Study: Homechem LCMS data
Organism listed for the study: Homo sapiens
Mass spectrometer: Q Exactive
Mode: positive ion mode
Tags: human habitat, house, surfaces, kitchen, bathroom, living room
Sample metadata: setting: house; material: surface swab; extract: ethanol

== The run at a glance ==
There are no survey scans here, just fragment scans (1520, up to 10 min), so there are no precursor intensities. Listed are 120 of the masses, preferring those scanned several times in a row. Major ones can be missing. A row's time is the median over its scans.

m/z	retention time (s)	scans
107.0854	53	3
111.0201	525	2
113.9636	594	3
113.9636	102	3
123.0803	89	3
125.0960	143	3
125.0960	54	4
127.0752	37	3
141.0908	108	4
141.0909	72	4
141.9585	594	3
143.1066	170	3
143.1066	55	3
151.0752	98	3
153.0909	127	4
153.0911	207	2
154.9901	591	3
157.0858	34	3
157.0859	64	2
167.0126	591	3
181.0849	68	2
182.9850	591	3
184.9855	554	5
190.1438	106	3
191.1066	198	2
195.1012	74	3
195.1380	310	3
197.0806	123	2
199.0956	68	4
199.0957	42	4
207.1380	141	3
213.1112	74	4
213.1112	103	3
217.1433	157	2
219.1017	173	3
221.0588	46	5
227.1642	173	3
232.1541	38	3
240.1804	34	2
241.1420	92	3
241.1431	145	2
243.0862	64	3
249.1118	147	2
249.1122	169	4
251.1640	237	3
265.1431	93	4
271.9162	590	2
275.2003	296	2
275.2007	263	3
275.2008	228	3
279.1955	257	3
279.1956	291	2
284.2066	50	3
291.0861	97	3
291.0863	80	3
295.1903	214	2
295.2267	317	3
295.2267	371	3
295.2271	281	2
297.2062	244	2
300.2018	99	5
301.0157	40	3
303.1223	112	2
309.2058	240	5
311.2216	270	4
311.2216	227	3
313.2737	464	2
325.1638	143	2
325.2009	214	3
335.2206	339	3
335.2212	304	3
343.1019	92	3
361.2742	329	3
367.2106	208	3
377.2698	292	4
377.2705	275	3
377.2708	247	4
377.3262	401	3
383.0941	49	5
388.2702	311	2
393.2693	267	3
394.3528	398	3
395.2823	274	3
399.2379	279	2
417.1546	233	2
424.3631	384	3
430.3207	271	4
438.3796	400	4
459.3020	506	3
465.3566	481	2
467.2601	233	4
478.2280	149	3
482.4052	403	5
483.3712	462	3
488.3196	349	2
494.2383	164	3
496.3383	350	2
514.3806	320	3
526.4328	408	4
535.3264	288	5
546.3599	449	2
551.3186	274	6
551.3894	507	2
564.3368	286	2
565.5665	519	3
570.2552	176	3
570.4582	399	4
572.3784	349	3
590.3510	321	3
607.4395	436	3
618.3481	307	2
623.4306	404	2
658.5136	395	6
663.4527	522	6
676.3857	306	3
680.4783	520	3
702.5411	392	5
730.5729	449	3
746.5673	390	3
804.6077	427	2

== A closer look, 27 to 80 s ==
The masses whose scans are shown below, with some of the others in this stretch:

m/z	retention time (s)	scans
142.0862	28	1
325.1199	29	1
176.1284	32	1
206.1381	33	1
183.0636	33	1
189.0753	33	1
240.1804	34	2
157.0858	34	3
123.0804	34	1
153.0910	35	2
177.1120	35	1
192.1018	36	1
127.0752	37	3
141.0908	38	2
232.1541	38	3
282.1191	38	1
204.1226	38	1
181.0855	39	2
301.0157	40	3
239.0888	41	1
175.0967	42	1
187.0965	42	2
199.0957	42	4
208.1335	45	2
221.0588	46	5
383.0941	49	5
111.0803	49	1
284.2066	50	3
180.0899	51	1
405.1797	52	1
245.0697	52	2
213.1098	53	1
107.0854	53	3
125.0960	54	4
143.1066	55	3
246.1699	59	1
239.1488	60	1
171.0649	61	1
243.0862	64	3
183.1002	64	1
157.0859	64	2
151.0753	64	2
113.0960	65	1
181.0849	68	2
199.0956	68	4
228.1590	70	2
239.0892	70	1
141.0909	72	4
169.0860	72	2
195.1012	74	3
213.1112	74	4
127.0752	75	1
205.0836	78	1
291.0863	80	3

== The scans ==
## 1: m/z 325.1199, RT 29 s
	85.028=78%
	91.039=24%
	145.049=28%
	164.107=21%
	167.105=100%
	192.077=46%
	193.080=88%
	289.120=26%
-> Small ions: 91.039 C3H7O3+, 85.028 C4H5O2+.

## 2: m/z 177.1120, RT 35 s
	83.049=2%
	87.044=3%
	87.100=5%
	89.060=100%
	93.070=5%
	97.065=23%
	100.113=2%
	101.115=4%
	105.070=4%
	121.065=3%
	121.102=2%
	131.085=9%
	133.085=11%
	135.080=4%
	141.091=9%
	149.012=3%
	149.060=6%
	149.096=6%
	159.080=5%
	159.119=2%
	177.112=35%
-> Composition C8H17O4+; not identified further. (p = 1.00)

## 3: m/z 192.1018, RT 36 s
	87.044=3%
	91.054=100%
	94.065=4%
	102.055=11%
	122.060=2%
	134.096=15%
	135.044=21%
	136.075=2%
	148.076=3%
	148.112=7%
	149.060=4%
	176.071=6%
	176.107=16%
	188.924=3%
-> Composition C11H14NO2+; not identified further. (p = 0.99)

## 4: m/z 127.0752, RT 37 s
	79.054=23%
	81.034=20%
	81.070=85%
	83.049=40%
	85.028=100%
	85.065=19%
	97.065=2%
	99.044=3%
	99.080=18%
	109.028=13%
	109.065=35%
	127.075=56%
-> Composition C7H11O2+; not identified further. (p = 1.00)

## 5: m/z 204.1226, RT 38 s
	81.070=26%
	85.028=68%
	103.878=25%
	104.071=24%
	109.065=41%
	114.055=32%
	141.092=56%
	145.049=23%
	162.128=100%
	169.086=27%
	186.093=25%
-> Ion formula probably C9H18NO4+. (p = 0.84)

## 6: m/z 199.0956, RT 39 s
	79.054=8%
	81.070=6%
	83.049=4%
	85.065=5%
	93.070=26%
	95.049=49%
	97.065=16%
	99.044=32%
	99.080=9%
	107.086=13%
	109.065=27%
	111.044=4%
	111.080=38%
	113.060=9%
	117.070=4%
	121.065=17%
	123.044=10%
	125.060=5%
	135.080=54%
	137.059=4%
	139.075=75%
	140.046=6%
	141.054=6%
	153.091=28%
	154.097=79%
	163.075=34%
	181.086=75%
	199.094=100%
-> Mass differences fit H2O to 181.086, 2 H2O to 163.075, CH2O2 to 153.091, C2H4O2 to 139.075. Small ions: 154.097 C7H12N3O+, 109.065 C7H9O+, 99.044 C5H7O2+, 95.049 C6H7O+, 93.070 C7H9+.

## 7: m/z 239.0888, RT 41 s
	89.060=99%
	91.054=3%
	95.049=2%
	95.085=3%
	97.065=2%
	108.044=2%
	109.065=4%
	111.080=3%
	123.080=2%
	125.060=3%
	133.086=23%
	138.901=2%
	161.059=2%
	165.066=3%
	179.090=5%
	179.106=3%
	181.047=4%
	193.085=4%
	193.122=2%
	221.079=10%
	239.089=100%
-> Ion C10H16NaO5+, likely [M+Na]+ of C10H16O5; structure open. (p = 0.88)

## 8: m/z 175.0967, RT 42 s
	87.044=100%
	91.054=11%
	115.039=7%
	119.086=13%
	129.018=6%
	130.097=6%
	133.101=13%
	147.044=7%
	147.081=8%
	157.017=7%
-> Ion formula probably C8H15O4+. (p = 0.84)

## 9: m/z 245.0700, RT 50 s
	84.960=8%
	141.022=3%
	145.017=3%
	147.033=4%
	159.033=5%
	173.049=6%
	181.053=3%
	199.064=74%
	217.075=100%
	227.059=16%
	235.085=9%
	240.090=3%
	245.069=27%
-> Reads as metal adduct ion. (p = 0.85)

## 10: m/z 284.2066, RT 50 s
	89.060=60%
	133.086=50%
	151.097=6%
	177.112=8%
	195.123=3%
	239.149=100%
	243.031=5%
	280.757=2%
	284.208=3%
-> Tentatively 3,6,9,12,15-Pentaoxaheptadecan-1-ol, CCOCCOCCOCCOCCOCCO (C12H26O6, [M+NH4]+). (p = 0.54). Class: Organooxygen compounds.
Ranked candidates for C12H26O6 [M+NH4]+: 3,6,9,12,15-Pentaoxaheptadecan-1-ol, CCOCCOCCOCCOCCOCCO 54%; something else 46%

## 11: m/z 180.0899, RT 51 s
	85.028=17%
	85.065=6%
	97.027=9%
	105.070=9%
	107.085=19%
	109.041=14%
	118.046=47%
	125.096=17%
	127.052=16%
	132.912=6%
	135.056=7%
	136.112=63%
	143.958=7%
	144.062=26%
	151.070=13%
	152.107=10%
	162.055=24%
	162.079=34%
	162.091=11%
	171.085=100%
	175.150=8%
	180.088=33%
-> Mass differences fit H2O to 162.079. Small ions: 107.085 C8H11+, 105.070 C8H9+, 85.065 C5H9O+.

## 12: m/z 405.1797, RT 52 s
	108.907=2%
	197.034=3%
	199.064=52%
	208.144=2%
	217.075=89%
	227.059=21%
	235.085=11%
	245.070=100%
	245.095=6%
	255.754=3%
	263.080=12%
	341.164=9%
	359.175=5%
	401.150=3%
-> Tentative formulas, best first: C16H29N4O6S+, score 0.27.

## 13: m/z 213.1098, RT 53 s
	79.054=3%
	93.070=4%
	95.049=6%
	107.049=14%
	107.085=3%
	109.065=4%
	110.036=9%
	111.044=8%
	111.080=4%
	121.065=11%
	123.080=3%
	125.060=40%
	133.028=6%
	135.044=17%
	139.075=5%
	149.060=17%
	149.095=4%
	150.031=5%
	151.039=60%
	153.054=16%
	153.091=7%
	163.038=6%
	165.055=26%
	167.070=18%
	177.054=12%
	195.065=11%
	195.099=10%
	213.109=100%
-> Ion formula probably C9H18NaO4+. A better scan would help confirm this. Some main peaks are unassigned, so the spectrum may be mixed.

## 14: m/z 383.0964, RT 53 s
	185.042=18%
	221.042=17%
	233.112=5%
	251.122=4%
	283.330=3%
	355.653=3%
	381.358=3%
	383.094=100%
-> Ion formula probably C15H20NaO10+. A better scan would help confirm this. (p = 0.87).
Ranked candidates for C15H20O10 [M+Na]+: COc1cc(C(=O)O)c(OC)cc1OC1OC(CO)C(O)C(O)C1O (in silico) 6%; Glucosyringic acid, COc1cc(C(=O)O)cc(OC)c1OC1OC(CO)C(O)C(O)C1O 5%; COc1cc(C(=O)OC2OC(CO)C(O)C(O)C2O)cc(O)c1OC 5%; Benzoic acid + 1O, 2MeO, O-Hex, COc1cc(C(=O)OC2OC(CO)C(O)C(O)C2O)cc(OC)c1O 5%; something else 79%

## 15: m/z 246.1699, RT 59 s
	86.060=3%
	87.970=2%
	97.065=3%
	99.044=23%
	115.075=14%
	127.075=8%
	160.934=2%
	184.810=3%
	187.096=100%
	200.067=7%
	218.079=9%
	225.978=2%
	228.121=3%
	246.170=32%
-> Ion C12H24NO4+, likely [M]+ of C12H24NO4; structure open. (p = 0.90) Class: Organonitrogen compounds.

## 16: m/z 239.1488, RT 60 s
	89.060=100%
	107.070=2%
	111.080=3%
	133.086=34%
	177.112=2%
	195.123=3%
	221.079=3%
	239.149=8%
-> [M+H]+ of C10H22O6, probably pentaethylene glycol, OCCOCCOCCOCCOCCO. (p = 0.89). Class: Organooxygen compounds.
Ranked candidates for C10H22O6 [M+H]+: pentaethylene glycol, OCCOCCOCCOCCOCCO 89%; something else 11%

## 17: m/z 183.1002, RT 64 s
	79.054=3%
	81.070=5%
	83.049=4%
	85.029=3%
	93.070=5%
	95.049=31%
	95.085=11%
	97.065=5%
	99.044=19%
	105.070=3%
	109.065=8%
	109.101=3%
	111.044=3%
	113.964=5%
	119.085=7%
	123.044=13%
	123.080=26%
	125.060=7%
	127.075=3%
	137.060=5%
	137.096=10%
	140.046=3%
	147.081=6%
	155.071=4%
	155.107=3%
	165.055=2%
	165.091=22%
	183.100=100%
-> Mass differences fit H2O to 165.091, CH2O2 + H2O to 119.085. Small ions: 125.060 C7H9O2+, 119.085 C9H11+, 99.044 C5H7O2+, 95.085 C7H11+, 95.049 C6H7O+.

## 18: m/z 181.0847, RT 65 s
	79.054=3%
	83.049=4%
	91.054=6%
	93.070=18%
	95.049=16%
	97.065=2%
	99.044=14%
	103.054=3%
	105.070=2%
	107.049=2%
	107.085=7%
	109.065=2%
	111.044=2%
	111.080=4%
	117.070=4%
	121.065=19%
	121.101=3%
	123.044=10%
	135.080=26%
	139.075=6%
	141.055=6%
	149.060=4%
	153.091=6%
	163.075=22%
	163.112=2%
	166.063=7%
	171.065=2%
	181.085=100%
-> Ion formula probably C10H13O3+. A better scan would help confirm this. (p = 0.83)

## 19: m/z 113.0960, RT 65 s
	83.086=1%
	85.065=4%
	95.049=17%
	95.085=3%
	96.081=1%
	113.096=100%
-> Ion C7H13O+, likely [M+H]+ of C7H12O; structure open.

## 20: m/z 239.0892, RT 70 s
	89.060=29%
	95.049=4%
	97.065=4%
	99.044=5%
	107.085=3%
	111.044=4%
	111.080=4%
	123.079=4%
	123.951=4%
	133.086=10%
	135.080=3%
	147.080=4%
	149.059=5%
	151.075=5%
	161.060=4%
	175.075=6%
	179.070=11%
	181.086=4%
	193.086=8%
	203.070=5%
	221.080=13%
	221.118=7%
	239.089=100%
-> Ion C10H16NaO5+, likely [M+Na]+ of C10H16O5; structure open. A better scan would help confirm this. (p = 0.85)

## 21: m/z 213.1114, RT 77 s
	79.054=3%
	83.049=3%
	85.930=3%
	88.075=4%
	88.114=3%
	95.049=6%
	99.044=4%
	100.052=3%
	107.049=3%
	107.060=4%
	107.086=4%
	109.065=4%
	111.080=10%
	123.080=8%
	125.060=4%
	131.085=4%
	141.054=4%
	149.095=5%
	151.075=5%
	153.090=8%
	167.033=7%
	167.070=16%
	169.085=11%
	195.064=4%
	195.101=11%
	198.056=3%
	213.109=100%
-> Mass differences fit H2O to 195.101, C2H6O to 167.070, C2H4O2 to 153.090, CH2O2 + H2O to 149.095. Small ions: 125.060 C7H9O2+, 109.065 C7H9O+, 107.086 C8H11+, 107.060 C6H7N2+, 95.049 C6H7O+.

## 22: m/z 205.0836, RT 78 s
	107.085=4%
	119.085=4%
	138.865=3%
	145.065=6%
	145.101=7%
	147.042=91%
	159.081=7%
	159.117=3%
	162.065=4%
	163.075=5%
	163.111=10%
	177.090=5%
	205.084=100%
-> Ion formula probably C10H14NaO3+. (p = 0.73).
Ranked candidates for C10H14O3 [M+Na]+: 2,2,6-trimethyl-7,7a-dihydro-3aH-1,3-benzodioxol-4-one, CC1=CC(=O)C2OC(C)(C)OC2C1 9%; 2,2-dimethyl-4,4a,8,8a-tetrahydro-1,3-benzodioxin-5-one, CC1(C)OCC2C(=O)C=CCC2O1 7%; 5-[(4S)-2,2-dimethyl-1,3-dioxolan-4-yl]penta-2,4-dienal, CC1(C)OCC(C=CC=CC=O)O1 6%; 2,2,3a-trimethyl-4,7a-dihydro-1,3-benzodioxol-5-one, CC1(C)OC2C=CC(=O)CC2(C)O1 4%; 2,2,7a-trimethyl-3a,4-dihydro-1,3-benzodioxol-5-one, CC1(C)OC2CC(=O)C=CC2(C)O1 3%; something else 71%

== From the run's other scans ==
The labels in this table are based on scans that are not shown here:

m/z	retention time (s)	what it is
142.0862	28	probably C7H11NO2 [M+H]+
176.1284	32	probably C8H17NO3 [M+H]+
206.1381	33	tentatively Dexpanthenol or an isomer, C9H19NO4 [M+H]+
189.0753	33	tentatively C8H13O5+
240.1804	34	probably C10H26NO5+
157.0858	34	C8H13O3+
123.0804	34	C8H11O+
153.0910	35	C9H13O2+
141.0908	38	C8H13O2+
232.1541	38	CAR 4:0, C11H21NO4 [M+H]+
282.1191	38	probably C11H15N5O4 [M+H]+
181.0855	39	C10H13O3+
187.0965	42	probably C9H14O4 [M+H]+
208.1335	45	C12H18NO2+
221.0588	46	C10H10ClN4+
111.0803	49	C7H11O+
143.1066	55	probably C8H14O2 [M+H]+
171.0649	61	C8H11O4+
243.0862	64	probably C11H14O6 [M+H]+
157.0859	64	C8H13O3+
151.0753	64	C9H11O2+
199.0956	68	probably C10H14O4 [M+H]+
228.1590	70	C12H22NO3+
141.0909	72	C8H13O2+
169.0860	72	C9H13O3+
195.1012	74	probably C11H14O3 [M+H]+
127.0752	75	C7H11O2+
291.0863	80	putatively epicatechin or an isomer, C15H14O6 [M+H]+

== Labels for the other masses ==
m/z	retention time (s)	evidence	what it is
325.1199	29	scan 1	no label
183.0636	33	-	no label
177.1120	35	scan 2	C8H17O4+
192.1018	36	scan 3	C11H14NO2+
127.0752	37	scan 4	C7H11O2+
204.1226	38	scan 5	tentatively C9H18NO4+
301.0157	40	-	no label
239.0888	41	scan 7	probably C10H16O5 [M+Na]+
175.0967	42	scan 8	tentatively C8H15O4+
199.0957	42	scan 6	no label
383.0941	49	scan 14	tentatively C15H20NaO10+
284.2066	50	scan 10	tentatively 3,6,9,12,15-Pentaoxaheptadecan-1-ol, C12H26O6 [M+NH4]+, usually a lab contaminant
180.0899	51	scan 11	no label
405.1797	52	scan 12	no label
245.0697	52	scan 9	probably a metal adduct ion
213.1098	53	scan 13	tentatively C9H18NaO4+ (the spectrum may be mixed)
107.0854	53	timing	probably [M+H-2H2O]+ of the molecule that gives 143.1066 (C8H14O2)
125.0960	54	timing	probably [M+H-H2O]+ of the molecule that gives 143.1066 (C8H14O2)
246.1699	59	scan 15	probably C12H24NO4 [M]+
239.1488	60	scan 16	likely pentaethylene glycol, C10H22O6 [M+H]+, usually a lab contaminant
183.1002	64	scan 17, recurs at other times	no label (perhaps background, or a peak's tail)
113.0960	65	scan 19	probably C7H12O [M+H]+
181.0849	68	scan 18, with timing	probably [M+H-H2O]+ of the molecule that gives 199.0956 (C10H14O4)
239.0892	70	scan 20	probably C10H16O5 [M+Na]+
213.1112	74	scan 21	no label
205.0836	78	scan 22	tentatively C10H14NaO3+

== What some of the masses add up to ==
- At 55 s, 3 masses probably come from one molecule, C8H14O2: 143.1066 [M+H]+, 125.0960 [M+H-H2O]+ and 107.0854 [M+H-2H2O]+.
- At 68 s, 2 masses probably come from one molecule, C10H14O4: 199.0956 [M+H]+ and 181.0849 [M+H-H2O]+.